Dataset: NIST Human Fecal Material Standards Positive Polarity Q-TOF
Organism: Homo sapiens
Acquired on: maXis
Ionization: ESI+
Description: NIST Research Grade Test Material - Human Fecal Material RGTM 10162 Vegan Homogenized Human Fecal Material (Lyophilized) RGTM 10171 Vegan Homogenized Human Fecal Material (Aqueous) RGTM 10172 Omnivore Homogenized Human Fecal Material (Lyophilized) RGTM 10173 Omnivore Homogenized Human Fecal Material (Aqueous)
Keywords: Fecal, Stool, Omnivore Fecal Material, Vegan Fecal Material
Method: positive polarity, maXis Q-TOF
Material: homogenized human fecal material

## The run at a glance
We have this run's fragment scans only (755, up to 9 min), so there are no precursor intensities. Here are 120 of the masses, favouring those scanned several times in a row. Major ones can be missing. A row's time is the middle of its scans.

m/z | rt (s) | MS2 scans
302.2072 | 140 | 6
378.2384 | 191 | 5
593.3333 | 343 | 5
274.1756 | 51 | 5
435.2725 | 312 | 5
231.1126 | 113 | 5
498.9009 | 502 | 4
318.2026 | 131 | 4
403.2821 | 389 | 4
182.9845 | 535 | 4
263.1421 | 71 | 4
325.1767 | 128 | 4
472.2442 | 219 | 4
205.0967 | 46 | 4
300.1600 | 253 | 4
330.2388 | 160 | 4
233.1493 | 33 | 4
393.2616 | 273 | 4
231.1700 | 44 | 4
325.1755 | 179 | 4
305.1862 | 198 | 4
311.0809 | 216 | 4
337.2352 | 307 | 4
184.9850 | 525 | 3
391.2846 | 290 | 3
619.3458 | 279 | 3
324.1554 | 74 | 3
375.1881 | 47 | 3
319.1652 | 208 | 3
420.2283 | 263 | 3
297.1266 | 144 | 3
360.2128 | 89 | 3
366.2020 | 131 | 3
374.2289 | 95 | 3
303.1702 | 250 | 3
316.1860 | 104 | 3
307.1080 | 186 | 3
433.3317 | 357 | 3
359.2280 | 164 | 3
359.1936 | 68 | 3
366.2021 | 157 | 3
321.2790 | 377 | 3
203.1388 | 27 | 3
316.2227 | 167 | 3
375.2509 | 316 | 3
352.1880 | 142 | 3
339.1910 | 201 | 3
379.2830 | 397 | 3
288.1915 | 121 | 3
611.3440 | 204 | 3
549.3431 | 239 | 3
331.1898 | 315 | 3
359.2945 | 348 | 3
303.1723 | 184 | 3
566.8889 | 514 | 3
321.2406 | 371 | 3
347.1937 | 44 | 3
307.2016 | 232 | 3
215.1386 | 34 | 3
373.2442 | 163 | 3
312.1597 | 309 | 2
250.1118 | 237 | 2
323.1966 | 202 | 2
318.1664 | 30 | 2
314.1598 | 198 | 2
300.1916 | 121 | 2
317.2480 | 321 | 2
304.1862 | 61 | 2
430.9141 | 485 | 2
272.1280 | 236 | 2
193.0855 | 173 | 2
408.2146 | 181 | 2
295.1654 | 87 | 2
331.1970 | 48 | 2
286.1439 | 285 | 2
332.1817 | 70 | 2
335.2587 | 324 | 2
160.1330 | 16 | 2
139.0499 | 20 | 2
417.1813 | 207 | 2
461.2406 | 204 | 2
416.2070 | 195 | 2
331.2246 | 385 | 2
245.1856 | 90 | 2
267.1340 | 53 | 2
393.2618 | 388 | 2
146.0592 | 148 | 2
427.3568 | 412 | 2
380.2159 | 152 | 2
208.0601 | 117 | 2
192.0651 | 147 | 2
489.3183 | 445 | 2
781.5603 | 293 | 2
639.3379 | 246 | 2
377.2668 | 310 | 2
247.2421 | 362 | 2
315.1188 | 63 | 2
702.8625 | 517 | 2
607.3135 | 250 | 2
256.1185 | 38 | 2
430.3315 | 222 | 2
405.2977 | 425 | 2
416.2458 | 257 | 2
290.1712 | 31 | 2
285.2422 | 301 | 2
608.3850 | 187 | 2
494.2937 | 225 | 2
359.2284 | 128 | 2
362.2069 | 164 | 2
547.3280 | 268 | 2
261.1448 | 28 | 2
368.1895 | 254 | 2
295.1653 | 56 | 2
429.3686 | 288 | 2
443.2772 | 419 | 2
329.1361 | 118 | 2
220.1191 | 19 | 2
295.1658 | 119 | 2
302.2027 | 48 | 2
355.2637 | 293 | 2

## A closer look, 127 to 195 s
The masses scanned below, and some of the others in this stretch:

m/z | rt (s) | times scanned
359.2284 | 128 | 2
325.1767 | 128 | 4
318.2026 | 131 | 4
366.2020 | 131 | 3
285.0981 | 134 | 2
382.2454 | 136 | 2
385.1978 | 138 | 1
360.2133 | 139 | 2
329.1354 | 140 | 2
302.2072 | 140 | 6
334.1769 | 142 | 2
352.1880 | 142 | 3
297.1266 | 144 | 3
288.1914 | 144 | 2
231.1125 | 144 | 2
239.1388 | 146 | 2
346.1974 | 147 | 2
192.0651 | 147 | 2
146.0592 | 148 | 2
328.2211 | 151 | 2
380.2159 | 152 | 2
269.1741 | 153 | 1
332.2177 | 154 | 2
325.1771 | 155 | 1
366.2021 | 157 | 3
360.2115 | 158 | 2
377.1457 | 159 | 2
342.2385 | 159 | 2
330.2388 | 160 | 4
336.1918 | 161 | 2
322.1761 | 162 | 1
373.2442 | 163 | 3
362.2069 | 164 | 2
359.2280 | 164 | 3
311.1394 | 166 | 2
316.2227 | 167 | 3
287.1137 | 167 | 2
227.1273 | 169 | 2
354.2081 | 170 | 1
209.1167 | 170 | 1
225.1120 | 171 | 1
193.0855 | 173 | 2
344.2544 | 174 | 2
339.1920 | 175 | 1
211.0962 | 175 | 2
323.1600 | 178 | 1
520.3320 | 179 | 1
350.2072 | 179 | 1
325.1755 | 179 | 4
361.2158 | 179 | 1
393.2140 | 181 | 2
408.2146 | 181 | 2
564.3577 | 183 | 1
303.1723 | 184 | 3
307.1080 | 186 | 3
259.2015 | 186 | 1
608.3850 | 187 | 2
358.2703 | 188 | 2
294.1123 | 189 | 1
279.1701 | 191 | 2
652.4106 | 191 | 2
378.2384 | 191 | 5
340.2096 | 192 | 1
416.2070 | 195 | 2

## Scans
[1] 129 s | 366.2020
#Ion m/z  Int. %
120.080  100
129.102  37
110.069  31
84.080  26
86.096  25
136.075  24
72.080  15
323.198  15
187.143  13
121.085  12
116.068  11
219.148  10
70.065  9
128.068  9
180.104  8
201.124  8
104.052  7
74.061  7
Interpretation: C18H28N3O5+; most likely C18H27N3O5 as [M+H]+. No structure assigned. (p = 0.93). Likely class: Polypeptides.
Peak formulas, by exact mass: 219.148 = C13H19N2O+; 201.124 = C9H17N2O3+; 187.143 = C9H19N2O2+; 136.075 = C8H10NO+; 129.102 = C6H13N2O+; 86.096 = C5H12N+; 84.080 = C5H10N+; 74.061 = C3H8NO+; 72.080 = C4H10N+; 70.065 = C4H8N+
Ranked candidates for C18H27N3O5 [M+H]+: Leu-Phe-Ser, CC(C)CC(N)C(=O)NC(Cc1ccccc1)C(=O)NC(CO)C(=O)O (15%); Leu-Ser-Phe, CC(C)CC(N)C(=O)NC(CO)C(=O)NC(Cc1ccccc1)C(=O)O (4%); none of these (81%)

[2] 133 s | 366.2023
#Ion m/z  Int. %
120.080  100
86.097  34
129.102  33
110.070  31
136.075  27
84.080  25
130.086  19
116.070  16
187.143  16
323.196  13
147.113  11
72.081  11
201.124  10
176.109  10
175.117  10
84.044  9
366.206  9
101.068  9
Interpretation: C18H28N3O5+; most likely C18H27N3O5 as [M+H]+. No structure assigned. (p = 0.95). Likely class: Polypeptides.
Peak formulas, by exact mass: 323.196 = C17H27N2O4+ (loss of HNCO); 201.124 = C9H17N2O3+; 187.143 = C9H19N2O2+; 147.113 = C6H15N2O2+; 136.075 = C8H10NO+; 130.086 = C6H12NO2+; 129.102 = C6H13N2O+; 116.070 = C5H10NO2+; 110.070 = C5H8N3+; 86.097 = C5H12N+; 84.080 = C5H10N+; 84.044 = C4H6NO+; 72.081 = C4H10N+
Ranked candidates for C18H27N3O5 [M+H]+: Leu-Phe-Ser, CC(C)CC(N)C(=O)NC(Cc1ccccc1)C(=O)NC(CO)C(=O)O (15%); Leu-Ser-Phe, CC(C)CC(N)C(=O)NC(CO)C(=O)NC(Cc1ccccc1)C(=O)O (4%); none of these (81%)

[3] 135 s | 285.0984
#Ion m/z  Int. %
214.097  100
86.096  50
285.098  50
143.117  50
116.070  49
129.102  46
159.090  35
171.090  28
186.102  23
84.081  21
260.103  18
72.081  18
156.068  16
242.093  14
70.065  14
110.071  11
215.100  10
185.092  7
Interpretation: Tentative composition C14H13N4O3+.

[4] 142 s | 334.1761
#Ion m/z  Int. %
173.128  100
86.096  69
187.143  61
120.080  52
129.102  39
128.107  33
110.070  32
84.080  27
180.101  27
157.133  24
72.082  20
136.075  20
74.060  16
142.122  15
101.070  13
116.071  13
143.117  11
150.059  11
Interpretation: Tentative composition C17H24N3O4+. This spectrum alone may not be enough to confirm it. (p = 0.56).
Peak formulas, by exact mass: 187.143 = C9H19N2O2+; 180.101 = C10H14NO2+; 173.128 = C8H17N2O2+; 157.133 = C8H17N2O+; 143.117 = C7H15N2O+; 142.122 = C8H16NO+; 136.075 = C8H10NO+; 129.102 = C6H13N2O+; 128.107 = C7H14NO+; 110.070 = C5H8N3+; 101.070 = C4H9N2O+; 86.096 = C5H12N+; 84.080 = C5H10N+; 74.060 = C3H8NO+
Ranked candidates for C17H23N3O4 [M+H]+: Ala-Phe-Pro, CC(N)C(=O)NC(Cc1ccccc1)C(=O)N1CCCC1C(=O)O (13%); Phe-Ala-Pro, CC(NC(=O)C(N)Cc1ccccc1)C(=O)N1CCCC1C(=O)O (7%); none of these (80%)

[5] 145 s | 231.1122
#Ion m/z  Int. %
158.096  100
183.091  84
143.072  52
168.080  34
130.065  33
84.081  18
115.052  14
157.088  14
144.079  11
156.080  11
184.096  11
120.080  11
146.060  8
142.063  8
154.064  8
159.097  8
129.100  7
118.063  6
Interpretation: Tentative: Tetrahydroharman-3-carboxylic acid (C13H14N2O2, [M+H]+), CC1NC(C(=O)O)Cc2c1[nH]c1ccccc21, or a close isomer. Compound class: Alkaloids and derivatives / Harmala alkaloids.
Peak formulas, by exact mass: 168.080 = C12H10N+ (loss of CH5NO2); 158.096 = C11H12N+ (loss of C2H3NO2); 157.088 = C11H11N+•; 156.080 = C11H10N+ (loss of C2H5NO2); 154.064 = C11H8N+ (loss of C2H7NO2); 146.060 = C9H8NO+ (loss of C4H7NO); 143.072 = C10H9N+•; 130.065 = C9H8N+

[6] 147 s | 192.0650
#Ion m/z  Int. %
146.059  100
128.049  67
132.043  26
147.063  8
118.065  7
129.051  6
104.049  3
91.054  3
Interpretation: (2-oxo-2,3-dihydro-1H-indol-3-yl)acetic acid, C10H9NO3, [M+H]+, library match (level 2). SMILES O=C(O)CC1C(O)=Nc2ccccc21 Ambiguous: 2-oxo-1,2,3,4-tetrahydroquinoline-4-carboxylic acid (O=C1CC(C(=O)O)c2ccccc2N1) fits too. Belongs to Indoles and derivatives.
Peak formulas, by exact mass: 146.059 = C9H8NO+ (loss of CH2O2); 132.043 = C8H6NO+ (loss of C2H4O2); 128.049 = C9H6N+ (loss of CH2O2 + H2O); 118.065 = C8H8N+ (loss of C2H2O3); 104.049 = C7H6N+ (loss of C3H4O3); 91.054 = C7H7+

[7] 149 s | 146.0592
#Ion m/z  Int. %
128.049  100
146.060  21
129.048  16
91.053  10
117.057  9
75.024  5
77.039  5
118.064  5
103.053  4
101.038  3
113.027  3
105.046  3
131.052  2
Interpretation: The ion is C9H8NO+. (p = 1.00). Likely class: Isoquinolines and derivatives. Possibly formed in the source.
Peak formulas, by exact mass: 146.060 = C9H8NO+ precursor; 128.049 = C9H6N+ (loss of H2O); 118.064 = C8H8N+ (loss of CO); 91.053 = C7H7+ (loss of C2HNO); 77.039 = C6H5+ (loss of C3H3NO)

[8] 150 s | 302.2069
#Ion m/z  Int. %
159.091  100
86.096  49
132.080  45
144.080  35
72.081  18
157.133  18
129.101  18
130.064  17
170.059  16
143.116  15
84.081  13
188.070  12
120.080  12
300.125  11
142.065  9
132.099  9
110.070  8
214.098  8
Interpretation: C14H28N3O4+; most likely C14H27N3O4 as [M+H]+. No structure assigned. (p = 0.90).
Peak formulas, by exact mass: 159.091 = C10H11N2+; 157.133 = C8H17N2O+; 144.080 = C10H10N+; 143.116 = C7H15N2O+; 142.065 = C10H8N+; 132.080 = C9H10N+; 130.064 = C9H8N+; 129.101 = C6H13N2O+; 110.070 = C5H8N3+; 86.096 = C5H12N+; 84.081 = C5H10N+; 72.081 = C4H10N+

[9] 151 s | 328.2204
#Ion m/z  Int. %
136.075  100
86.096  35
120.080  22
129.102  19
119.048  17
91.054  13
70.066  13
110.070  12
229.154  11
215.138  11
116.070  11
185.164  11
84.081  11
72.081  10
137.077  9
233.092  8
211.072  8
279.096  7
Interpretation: Tentative composition C16H30N3O4+. A better scan would help confirm this. (p = 0.71).
Peak formulas, by exact mass: 229.154 = C11H21N2O3+ (loss of C5H9NO); 215.138 = C10H19N2O3+; 185.164 = C10H21N2O+; 136.075 = C8H10NO+; 129.102 = C6H13N2O+; 119.048 = C8H7O+; 116.070 = C5H10NO2+; 110.070 = C5H8N3+; 91.054 = C7H7+; 86.096 = C5H12N+; 84.081 = C5H10N+; 72.081 = C4H10N+; 70.066 = C4H8N+
Ranked candidates for C16H29N3O4 [M+H]+: Leu-Pro-Val, CC(C)CC(N)C(=O)N1CCCC1C(=O)NC(C(=O)O)C(C)C (17%); Ile-Pro-Val, CCC(C)C(N)C(=O)N1CCCC1C(=O)NC(C(=O)O)C(C)C (14%); none of these (69%)

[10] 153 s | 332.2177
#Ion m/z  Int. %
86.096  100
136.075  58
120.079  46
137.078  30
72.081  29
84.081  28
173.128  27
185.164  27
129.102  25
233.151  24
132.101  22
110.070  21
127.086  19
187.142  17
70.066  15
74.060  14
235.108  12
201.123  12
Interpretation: C15H30N3O5+; most likely C15H29N3O5 as [M+H]+. No structure assigned. (p = 0.97).
Peak formulas, by exact mass: 233.151 = C13H19N3O+•; 201.123 = C9H17N2O3+; 187.142 = C9H19N2O2+; 185.164 = C10H21N2O+; 173.128 = C8H17N2O2+; 136.075 = C8H10NO+; 132.101 = C6H14NO2+; 129.102 = C6H13N2O+; 127.086 = C6H11N2O+; 110.070 = C5H8N3+; 86.096 = C5H12N+; 84.081 = C5H10N+; 74.060 = C3H8NO+; 72.081 = C4H10N+; 70.066 = C4H8N+

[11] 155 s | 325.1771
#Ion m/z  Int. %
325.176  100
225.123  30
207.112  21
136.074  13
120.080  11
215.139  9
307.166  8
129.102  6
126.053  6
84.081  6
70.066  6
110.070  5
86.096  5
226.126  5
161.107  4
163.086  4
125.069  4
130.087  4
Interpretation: Mass differences fit H2O to 307.166. Low-mass fragments fit 129.102 C6H13N2O+, 86.096 C5H12N+, 84.081 C5H10N+, 70.066 C4H8N+. Commonly read as 86.096 (leucine or isoleucine immonium), 84.081 (lysine or pipecolate immonium), 70.066 (proline immonium), though other structures fit. No formula scored well. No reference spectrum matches.

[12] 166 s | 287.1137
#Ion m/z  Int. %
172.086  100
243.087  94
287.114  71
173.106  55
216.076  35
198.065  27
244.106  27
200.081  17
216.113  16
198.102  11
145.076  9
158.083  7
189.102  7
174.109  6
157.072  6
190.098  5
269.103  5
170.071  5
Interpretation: Likely 10-(2-hydroxyethyl)-7,8-dimethylbenzo[g]pteridine-2,4-dione, Cc1cc2nc3c(=O)[nH]c(=O)nc-3n(CCO)c2cc1C (C14H14N4O3, [M+H]+). (p = 0.77). Likely class: Pteridines and derivatives.
Peak formulas, by exact mass: 287.114 = C14H15N4O3+ precursor; 269.103 = C14H13N4O2+ (loss of H2O); 244.106 = C13H14N3O2+ (loss of HNCO); 243.087 = C12H11N4O2+ (loss of C2H4O); 216.113 = C12H14N3O+ (loss of C2HNO2); 216.076 = C11H10N3O2+ (loss of C3H5NO); 200.081 = C11H10N3O+ (loss of C3H5NO2); 198.102 = C12H12N3+ (loss of C2H3NO3); 198.065 = C11H8N3O+ (loss of C3H7NO2); 189.102 = C11H13N2O+ (loss of C3H2N2O2); 173.106 = C11H13N2+; 172.086 = C10H10N3+; 170.071 = C10H8N3+; 145.076 = C9H9N2+
Ranked candidates for C14H14N4O3 [M+H]+: 10-(2-hydroxyethyl)-7,8-dimethylbenzo[g]pteridine-2,4-dione, Cc1cc2nc3c(=O)[nH]c(=O)nc-3n(CCO)c2cc1C (77%); none of these (23%)

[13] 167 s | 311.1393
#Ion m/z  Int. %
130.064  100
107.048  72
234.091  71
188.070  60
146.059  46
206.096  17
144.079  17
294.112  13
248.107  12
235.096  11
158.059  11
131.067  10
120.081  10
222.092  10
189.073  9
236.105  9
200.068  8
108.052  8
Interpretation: [M+H]+ of C18H18N2O3; a weak lead is O=C(O)C(Cc1c[nH]c2ccccc12)NCc1ccc(O)cc1 or something close to it. (p = 0.51).
Peak formulas, by exact mass: 294.112 = C18H16NO3+ (loss of NH3); 248.107 = C17H14NO+ (loss of CH5NO2); 236.105 = C16H14NO+ (loss of C2H5NO2); 234.091 = C16H12NO+ (loss of C2H7NO2); 206.096 = C15H12N+; 200.068 = C12H10NO2+; 188.070 = C11H10NO2+; 158.059 = C10H8NO+; 146.059 = C9H8NO+; 144.079 = C10H10N+; 130.064 = C9H8N+; 107.048 = C7H7O+
Ranked candidates for C18H18N2O3 [M+H]+: O=C(O)C(Cc1c[nH]c2ccccc12)NCc1ccc(O)cc1 (28%); O=C(O)C(Cc1c[nH]c2ccccc12)NCc1ccccc1O (4%); none of these (68%)

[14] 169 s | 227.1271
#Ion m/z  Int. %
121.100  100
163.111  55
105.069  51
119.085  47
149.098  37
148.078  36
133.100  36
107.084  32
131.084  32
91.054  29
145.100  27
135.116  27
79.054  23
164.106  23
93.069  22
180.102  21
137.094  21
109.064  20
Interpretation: Mass differences fit CH2O2 + H2O to 163.111. Low-mass fragments fit 135.116 C10H15+, 133.100 C10H13+, 121.100 C9H13+, 119.085 C9H11+, 107.084 C8H11+, 93.069 C7H9+, 91.054 C7H7+, 79.054 C6H7+. Commonly read as 91.054 (benzyl or tropylium), though other structures fit. No formula scored well. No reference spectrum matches.

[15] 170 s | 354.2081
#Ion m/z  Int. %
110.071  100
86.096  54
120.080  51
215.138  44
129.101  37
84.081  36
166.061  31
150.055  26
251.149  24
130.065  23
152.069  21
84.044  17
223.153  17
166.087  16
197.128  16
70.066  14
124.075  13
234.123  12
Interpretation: Low-mass fragments fit 130.065 C9H8N+, 86.096 C5H12N+, 84.081 C5H10N+, 84.044 C4H6NO+, 70.066 C4H8N+. Commonly read as 130.065 (indole methylene), 86.096 (leucine or isoleucine immonium), 84.081 (lysine or pipecolate immonium), though other structures fit. No formula scored well. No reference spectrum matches.

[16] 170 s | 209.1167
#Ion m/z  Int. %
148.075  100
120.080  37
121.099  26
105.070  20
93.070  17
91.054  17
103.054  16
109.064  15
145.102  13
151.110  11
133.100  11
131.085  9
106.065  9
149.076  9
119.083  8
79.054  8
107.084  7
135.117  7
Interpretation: Low-mass fragments fit 135.117 C10H15+, 133.100 C10H13+, 131.085 C10H11+, 105.070 C8H9+, 103.054 C8H7+, 93.070 C7H9+, 91.054 C7H7+, 79.054 C6H7+. Commonly read as 91.054 (benzyl or tropylium), though other structures fit. No formula scored well. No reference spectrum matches.

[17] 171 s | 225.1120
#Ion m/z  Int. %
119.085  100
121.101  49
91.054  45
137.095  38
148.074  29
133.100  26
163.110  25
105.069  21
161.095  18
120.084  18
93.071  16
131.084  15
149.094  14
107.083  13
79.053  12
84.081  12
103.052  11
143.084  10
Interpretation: Mass differences fit CH2O2 + H2O to 161.095, C5H8O4 to 93.071, C6H10O4 to 79.053. Low-mass fragments fit 133.100 C10H13+, 121.101 C9H13+, 119.085 C9H11+, 105.069 C8H9+, 93.071 C7H9+, 91.054 C7H7+, 84.081 C5H10N+. Commonly read as 91.054 (benzyl or tropylium), though other structures fit. No formula scored well. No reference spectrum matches.

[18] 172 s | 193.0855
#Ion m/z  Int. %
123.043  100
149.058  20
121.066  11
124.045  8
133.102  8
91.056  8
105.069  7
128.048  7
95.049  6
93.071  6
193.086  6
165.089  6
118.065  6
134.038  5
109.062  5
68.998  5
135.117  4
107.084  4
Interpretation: C11H13O3+; most likely C11H14O4 as [M+H-H2O]+. No structure assigned. A better scan would help confirm this. (p = 0.80).
Peak formulas, by exact mass: 193.086 = C11H13O3+ precursor; 165.089 = C10H13O2+ (loss of CO); 149.058 = C9H9O2+ (loss of C2H4O); 123.043 = C7H7O2+ (loss of C4H6O); 105.069 = C8H9+ (loss of C3H4O3); 95.049 = C6H7O+ (loss of C5H6O2)
Ranked candidates for C11H14O4 [M+H-H2O]+: O=C(O)CCCCc1cc(O)cc(O)c1 (48%); 2-(3,5-dihydroxyphenyl)pentanoic acid, CCCC(C(=O)O)c1cc(O)cc(O)c1 (3%); none of these (49%)

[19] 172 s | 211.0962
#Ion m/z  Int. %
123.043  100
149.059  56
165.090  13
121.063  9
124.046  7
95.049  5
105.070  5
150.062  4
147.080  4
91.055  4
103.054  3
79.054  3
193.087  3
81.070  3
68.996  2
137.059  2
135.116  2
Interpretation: Appears at about the same time as scan 18, and together they fit one molecule, C11H14O4, as [M+H-H2O]+ there and [M+H]+ here. Tentatively O=C(O)CCCCc1cc(O)cc(O)c1 (C11H14O4, [M+H]+). (p = 0.58).
Peak formulas, by exact mass: 165.090 = C10H13O2+ (loss of CH2O2); 149.059 = C9H9O2+ (loss of C2H6O2); 123.043 = C7H7O2+ (loss of C4H8O2); 121.063 = C8H9O+ (loss of C3H6O3); 105.070 = C8H9+; 95.049 = C6H7O+
Ranked candidates for C11H14O4 [M+H]+: O=C(O)CCCCc1cc(O)cc(O)c1 (58%); 5-34DiHydroxyPhenylValeric acid, O=C(O)CCCCc1ccc(O)c(O)c1 (6%); none of these (36%)

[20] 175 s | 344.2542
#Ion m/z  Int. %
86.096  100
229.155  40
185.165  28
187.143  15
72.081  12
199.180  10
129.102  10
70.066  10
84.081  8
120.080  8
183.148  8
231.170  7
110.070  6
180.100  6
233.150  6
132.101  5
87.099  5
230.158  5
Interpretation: C17H34N3O4+; most likely C17H33N3O4 as [M+H]+. No structure assigned. (p = 0.97). Likely class: Polypeptides.
Peak formulas, by exact mass: 233.150 = C10H21N2O4+; 231.170 = C11H23N2O3+; 229.155 = C11H21N2O3+; 199.180 = C11H23N2O+; 187.143 = C9H19N2O2+; 185.165 = C10H21N2O+; 183.148 = C10H19N2O+; 180.100 = C10H14NO2+; 132.101 = C6H14NO2+; 129.102 = C6H13N2O+; 110.070 = C5H8N3+; 86.096 = C5H12N+; 84.081 = C5H10N+; 72.081 = C4H10N+; 70.066 = C4H8N+

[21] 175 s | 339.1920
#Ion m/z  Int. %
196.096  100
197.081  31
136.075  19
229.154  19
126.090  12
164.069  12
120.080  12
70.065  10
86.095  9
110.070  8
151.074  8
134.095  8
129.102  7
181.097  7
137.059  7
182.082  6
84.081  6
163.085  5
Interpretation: Low-mass fragments fit 110.070 C5H8N3+, 86.095 C5H12N+, 84.081 C5H10N+, 70.065 C4H8N+. Formula candidates: C17H27N2O5+, score 0.30. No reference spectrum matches.

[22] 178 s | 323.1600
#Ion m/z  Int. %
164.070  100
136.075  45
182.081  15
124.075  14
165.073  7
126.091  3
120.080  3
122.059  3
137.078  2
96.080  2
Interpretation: Tentative composition C16H23N2O5+. (p = 0.51).
Peak formulas, by exact mass: 182.081 = C9H12NO3+; 164.070 = C9H10NO2+; 136.075 = C8H10NO+; 124.075 = C7H10NO+

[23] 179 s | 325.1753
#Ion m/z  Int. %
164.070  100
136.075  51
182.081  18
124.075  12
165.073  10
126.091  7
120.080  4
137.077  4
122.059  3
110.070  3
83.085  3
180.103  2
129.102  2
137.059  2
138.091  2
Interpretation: Tentative composition C16H25N2O5+. This spectrum alone may not be enough to confirm it. (p = 0.72).
Peak formulas, by exact mass: 182.081 = C9H12NO3+; 164.070 = C9H10NO2+; 136.075 = C8H10NO+; 126.091 = C7H12NO+; 124.075 = C7H10NO+

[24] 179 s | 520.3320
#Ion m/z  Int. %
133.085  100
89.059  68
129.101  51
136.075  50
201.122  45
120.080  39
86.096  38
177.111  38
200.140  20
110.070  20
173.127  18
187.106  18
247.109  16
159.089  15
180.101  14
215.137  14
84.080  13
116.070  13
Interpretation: Tentative composition C22H50NO12+. (p = 0.70).
Peak formulas, by exact mass: 247.109 = C18H15O+; 180.101 = C10H14NO2+; 177.111 = C8H17O4+; 133.085 = C6H13O3+; 89.059 = C4H9O2+

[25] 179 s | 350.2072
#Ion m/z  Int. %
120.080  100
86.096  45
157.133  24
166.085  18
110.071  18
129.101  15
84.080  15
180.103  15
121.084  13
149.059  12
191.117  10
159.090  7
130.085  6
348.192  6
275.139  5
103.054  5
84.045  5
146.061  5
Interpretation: [M+H]+ of C18H27N3O4; a weak lead is Ala-Leu-Phe, CC(C)CC(NC(=O)C(C)N)C(=O)NC(Cc1ccccc1)C(=O)O or something close to it. (p = 0.52).
Peak formulas, by exact mass: 191.117 = C11H15N2O+; 166.085 = C9H12NO2+; 159.090 = C10H11N2+; 157.133 = C8H17N2O+; 149.059 = C9H9O2+; 130.085 = C6H12NO2+; 129.101 = C6H13N2O+; 110.071 = C5H8N3+; 103.054 = C8H7+; 86.096 = C5H12N+; 84.080 = C5H10N+; 84.045 = C4H6NO+
Ranked candidates for C18H27N3O4 [M+H]+: Ala-Leu-Phe, CC(C)CC(NC(=O)C(C)N)C(=O)NC(Cc1ccccc1)C(=O)O (6%); Ala-Ile-Phe, CCC(C)C(NC(=O)C(C)N)C(=O)NC(Cc1ccccc1)C(=O)O (5%); Ala-Phe-Leu, CC(C)CC(NC(=O)C(Cc1ccccc1)NC(=O)C(C)N)C(=O)O (5%); Leu-Ala-Phe, CC(C)CC(N)C(=O)NC(C)C(=O)NC(Cc1ccccc1)C(=O)O (4%); none of these (80%)

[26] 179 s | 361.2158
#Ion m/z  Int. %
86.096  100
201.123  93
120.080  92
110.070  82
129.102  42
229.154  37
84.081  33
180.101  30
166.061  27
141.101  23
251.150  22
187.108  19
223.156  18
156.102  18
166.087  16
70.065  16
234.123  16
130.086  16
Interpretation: Low-mass fragments fit 156.102 C8H14NO2+, 129.102 C6H13N2O+, 86.096 C5H12N+, 84.081 C5H10N+, 70.065 C4H8N+. Commonly read as 86.096 (leucine or isoleucine immonium), 84.081 (lysine or pipecolate immonium), 70.065 (proline immonium), though other structures fit. No formula scored well. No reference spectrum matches.

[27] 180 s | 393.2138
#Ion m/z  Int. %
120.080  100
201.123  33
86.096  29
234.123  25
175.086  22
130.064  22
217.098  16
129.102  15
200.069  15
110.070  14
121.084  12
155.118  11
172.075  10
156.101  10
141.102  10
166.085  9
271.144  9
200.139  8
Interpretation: C19H29N4O5+; most likely C19H28N4O5 as [M+H]+. No structure assigned. (p = 0.98). Likely class: Polypeptides.
Peak formulas, by exact mass: 271.144 = C16H19N2O2+; 234.123 = C12H16N3O2+; 201.123 = C9H17N2O3+; 200.139 = C9H18N3O2+; 200.069 = C12H10NO2+; 175.086 = C10H11N2O+; 172.075 = C11H10NO+; 166.085 = C9H12NO2+; 156.101 = C8H14NO2+; 155.118 = C8H15N2O+; 141.102 = C7H13N2O+; 130.064 = C9H8N+; 129.102 = C6H13N2O+; 110.070 = C5H8N3+; 86.096 = C5H12N+

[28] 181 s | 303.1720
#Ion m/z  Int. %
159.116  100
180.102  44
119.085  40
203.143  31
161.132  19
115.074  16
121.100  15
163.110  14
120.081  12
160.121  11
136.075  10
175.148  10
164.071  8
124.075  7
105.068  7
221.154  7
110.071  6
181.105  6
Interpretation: Tentative composition C17H23N2O3+. A better scan would help confirm this. (p = 0.53).
Peak formulas, by exact mass: 221.154 = C14H21O2+ (loss of C3H2N2O); 203.143 = C14H19O+; 180.102 = C10H14NO2+; 175.148 = C13H19+; 164.071 = C9H10NO2+; 163.110 = C11H15O+; 161.132 = C12H17+; 159.116 = C12H15+; 136.075 = C8H10NO+; 124.075 = C7H10NO+; 121.100 = C9H13+; 119.085 = C9H11+; 115.074 = C6H11O2+; 105.068 = C8H9+

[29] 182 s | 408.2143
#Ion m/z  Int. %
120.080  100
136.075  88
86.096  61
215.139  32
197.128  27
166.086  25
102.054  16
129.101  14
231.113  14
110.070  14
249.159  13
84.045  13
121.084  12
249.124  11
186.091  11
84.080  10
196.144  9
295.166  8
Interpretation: [M+H]+ of C20H29N3O6; a weak lead is Glu-Leu-Phe, CC(C)CC(NC(=O)C(N)CCC(=O)O)C(=O)NC(Cc1ccccc1)C(=O)O or something close to it. (p = 0.59). Likely class: Polypeptides.
Peak formulas, by exact mass: 249.159 = C14H21N2O2+; 249.124 = C13H17N2O3+; 215.139 = C10H19N2O3+; 197.128 = C10H17N2O2+; 196.144 = C10H18N3O+; 186.091 = C12H12NO+; 166.086 = C9H12NO2+; 136.075 = C8H10NO+; 129.101 = C6H13N2O+; 110.070 = C5H8N3+; 102.054 = C4H8NO2+; 86.096 = C5H12N+; 84.080 = C5H10N+; 84.045 = C4H6NO+

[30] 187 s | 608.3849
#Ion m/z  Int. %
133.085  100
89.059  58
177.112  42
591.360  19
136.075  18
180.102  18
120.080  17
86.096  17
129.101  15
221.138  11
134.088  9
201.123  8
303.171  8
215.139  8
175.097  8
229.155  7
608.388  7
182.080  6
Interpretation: [M+NH4]+ of C26H54O14: HO-PEG13-OH, OCCOCCOCCOCCOCCOCCOCCOCCOCCOCCOCCOCCOCCO. (p = 0.92). Likely class: Organooxygen compounds.
Peak formulas, by exact mass: 608.388 = C26H58NO14+ precursor; 303.171 = C22H23O+; 221.138 = C10H21O5+; 182.080 = C9H12NO3+; 180.102 = C10H14NO2+; 177.112 = C8H17O4+; 175.097 = C8H15O4+; 133.085 = C6H13O3+; 89.059 = C4H9O2+
Ranked candidates for C26H54O14 [M+NH4]+: HO-PEG13-OH, OCCOCCOCCOCCOCCOCCOCCOCCOCCOCCOCCOCCOCCO (92%); none of these (8%)

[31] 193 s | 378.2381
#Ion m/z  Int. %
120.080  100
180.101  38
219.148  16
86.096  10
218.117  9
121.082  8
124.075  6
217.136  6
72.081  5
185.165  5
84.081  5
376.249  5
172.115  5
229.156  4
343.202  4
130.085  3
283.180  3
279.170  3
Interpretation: C20H32N3O4+; most likely C20H31N3O4 as [M+H]+. No structure assigned. (p = 0.98).
Peak formulas, by exact mass: 343.202 = C20H27N2O3+ (loss of H2O + NH3); 219.148 = C13H19N2O+; 218.117 = C13H16NO2+; 185.165 = C10H21N2O+; 180.101 = C10H14NO2+; 124.075 = C7H10NO+; 86.096 = C5H12N+; 84.081 = C5H10N+; 72.081 = C4H10N+

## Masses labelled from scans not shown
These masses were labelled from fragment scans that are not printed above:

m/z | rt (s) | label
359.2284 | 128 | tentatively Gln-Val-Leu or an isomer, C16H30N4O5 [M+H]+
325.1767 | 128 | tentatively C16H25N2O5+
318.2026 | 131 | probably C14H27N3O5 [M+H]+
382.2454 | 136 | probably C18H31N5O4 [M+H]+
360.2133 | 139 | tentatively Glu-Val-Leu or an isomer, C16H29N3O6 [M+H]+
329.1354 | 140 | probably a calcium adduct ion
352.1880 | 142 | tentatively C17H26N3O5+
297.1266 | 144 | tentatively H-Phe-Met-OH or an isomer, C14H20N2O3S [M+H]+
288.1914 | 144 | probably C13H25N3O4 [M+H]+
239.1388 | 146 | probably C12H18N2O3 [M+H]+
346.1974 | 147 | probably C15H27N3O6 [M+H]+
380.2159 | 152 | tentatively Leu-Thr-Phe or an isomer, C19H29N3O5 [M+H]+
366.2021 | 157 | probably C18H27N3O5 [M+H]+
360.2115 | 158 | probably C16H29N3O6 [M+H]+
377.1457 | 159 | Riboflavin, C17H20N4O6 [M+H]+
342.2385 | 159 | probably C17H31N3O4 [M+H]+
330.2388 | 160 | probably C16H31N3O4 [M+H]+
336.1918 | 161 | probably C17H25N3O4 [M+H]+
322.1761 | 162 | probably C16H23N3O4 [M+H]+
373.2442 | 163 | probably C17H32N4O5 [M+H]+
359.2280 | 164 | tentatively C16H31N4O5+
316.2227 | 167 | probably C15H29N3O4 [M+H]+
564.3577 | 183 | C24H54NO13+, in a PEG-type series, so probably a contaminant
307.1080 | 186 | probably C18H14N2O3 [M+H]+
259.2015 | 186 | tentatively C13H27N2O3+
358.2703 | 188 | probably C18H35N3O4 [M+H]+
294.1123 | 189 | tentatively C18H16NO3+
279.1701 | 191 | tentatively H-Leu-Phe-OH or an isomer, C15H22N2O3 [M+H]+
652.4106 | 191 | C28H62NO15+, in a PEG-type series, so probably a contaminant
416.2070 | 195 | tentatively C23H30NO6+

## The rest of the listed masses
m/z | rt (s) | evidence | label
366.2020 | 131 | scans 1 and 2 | probably C18H27N3O5 [M+H]+
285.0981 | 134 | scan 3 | tentatively C14H13N4O3+
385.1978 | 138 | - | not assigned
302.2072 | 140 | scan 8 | probably C14H27N3O4 [M+H]+
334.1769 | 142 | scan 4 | tentatively C17H24N3O4+
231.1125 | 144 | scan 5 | tentatively Tetrahydroharman-3-carboxylic acid or an isomer, C13H14N2O2 [M+H]+
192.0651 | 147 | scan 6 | putatively (2-oxo-2,3-dihydro-1H-indol-3-yl)acetic acid or an isomer, C10H9NO3 [M+H]+
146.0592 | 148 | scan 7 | C9H8NO+
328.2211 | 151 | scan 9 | tentatively C16H30N3O4+
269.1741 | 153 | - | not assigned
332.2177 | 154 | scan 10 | probably C15H29N3O5 [M+H]+
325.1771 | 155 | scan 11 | not assigned
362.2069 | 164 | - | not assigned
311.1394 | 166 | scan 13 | tentatively O=C(O)C(Cc1c[nH]c2ccccc12)NCc1ccc(O)cc1 or an isomer, C18H18N2O3 [M+H]+
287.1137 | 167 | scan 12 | likely 10-(2-hydroxyethyl)-7,8-dimethylbenzo[g]pteridine-2,4-dione, C14H14N4O3 [M+H]+
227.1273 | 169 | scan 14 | not assigned
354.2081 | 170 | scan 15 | not assigned
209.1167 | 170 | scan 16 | not assigned
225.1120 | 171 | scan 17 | not assigned
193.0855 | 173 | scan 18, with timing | probably [M+H-H2O]+ of the molecule that gives 211.0962 (tentatively O=C(O)CCCCc1cc(O)cc(O)c1)
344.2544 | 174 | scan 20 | probably C17H33N3O4 [M+H]+
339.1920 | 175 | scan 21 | not assigned
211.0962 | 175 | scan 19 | tentatively O=C(O)CCCCc1cc(O)cc(O)c1, C11H14O4 [M+H]+
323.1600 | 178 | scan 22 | tentatively C16H23N2O5+
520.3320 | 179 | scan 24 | tentatively C22H50NO12+, in a PEG-type series, so probably a contaminant
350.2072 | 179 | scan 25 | tentatively Ala-Leu-Phe or an isomer, C18H27N3O4 [M+H]+
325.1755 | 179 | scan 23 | tentatively C16H25N2O5+
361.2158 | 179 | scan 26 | not assigned
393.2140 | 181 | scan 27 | probably C19H28N4O5 [M+H]+
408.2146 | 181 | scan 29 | tentatively Glu-Leu-Phe or an isomer, C20H29N3O6 [M+H]+
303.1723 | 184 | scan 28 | tentatively C17H23N2O3+
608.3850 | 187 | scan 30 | HO-PEG13-OH, C26H54O14 [M+NH4]+, usually a lab contaminant
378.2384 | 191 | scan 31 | probably C20H31N3O4 [M+H]+
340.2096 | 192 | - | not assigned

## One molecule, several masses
- At 175 s, 2 masses probably come from one molecule, tentatively O=C(O)CCCCc1cc(O)cc(O)c1 (C11H14O4): 211.0962 [M+H]+ and 193.0855 [M+H-H2O]+.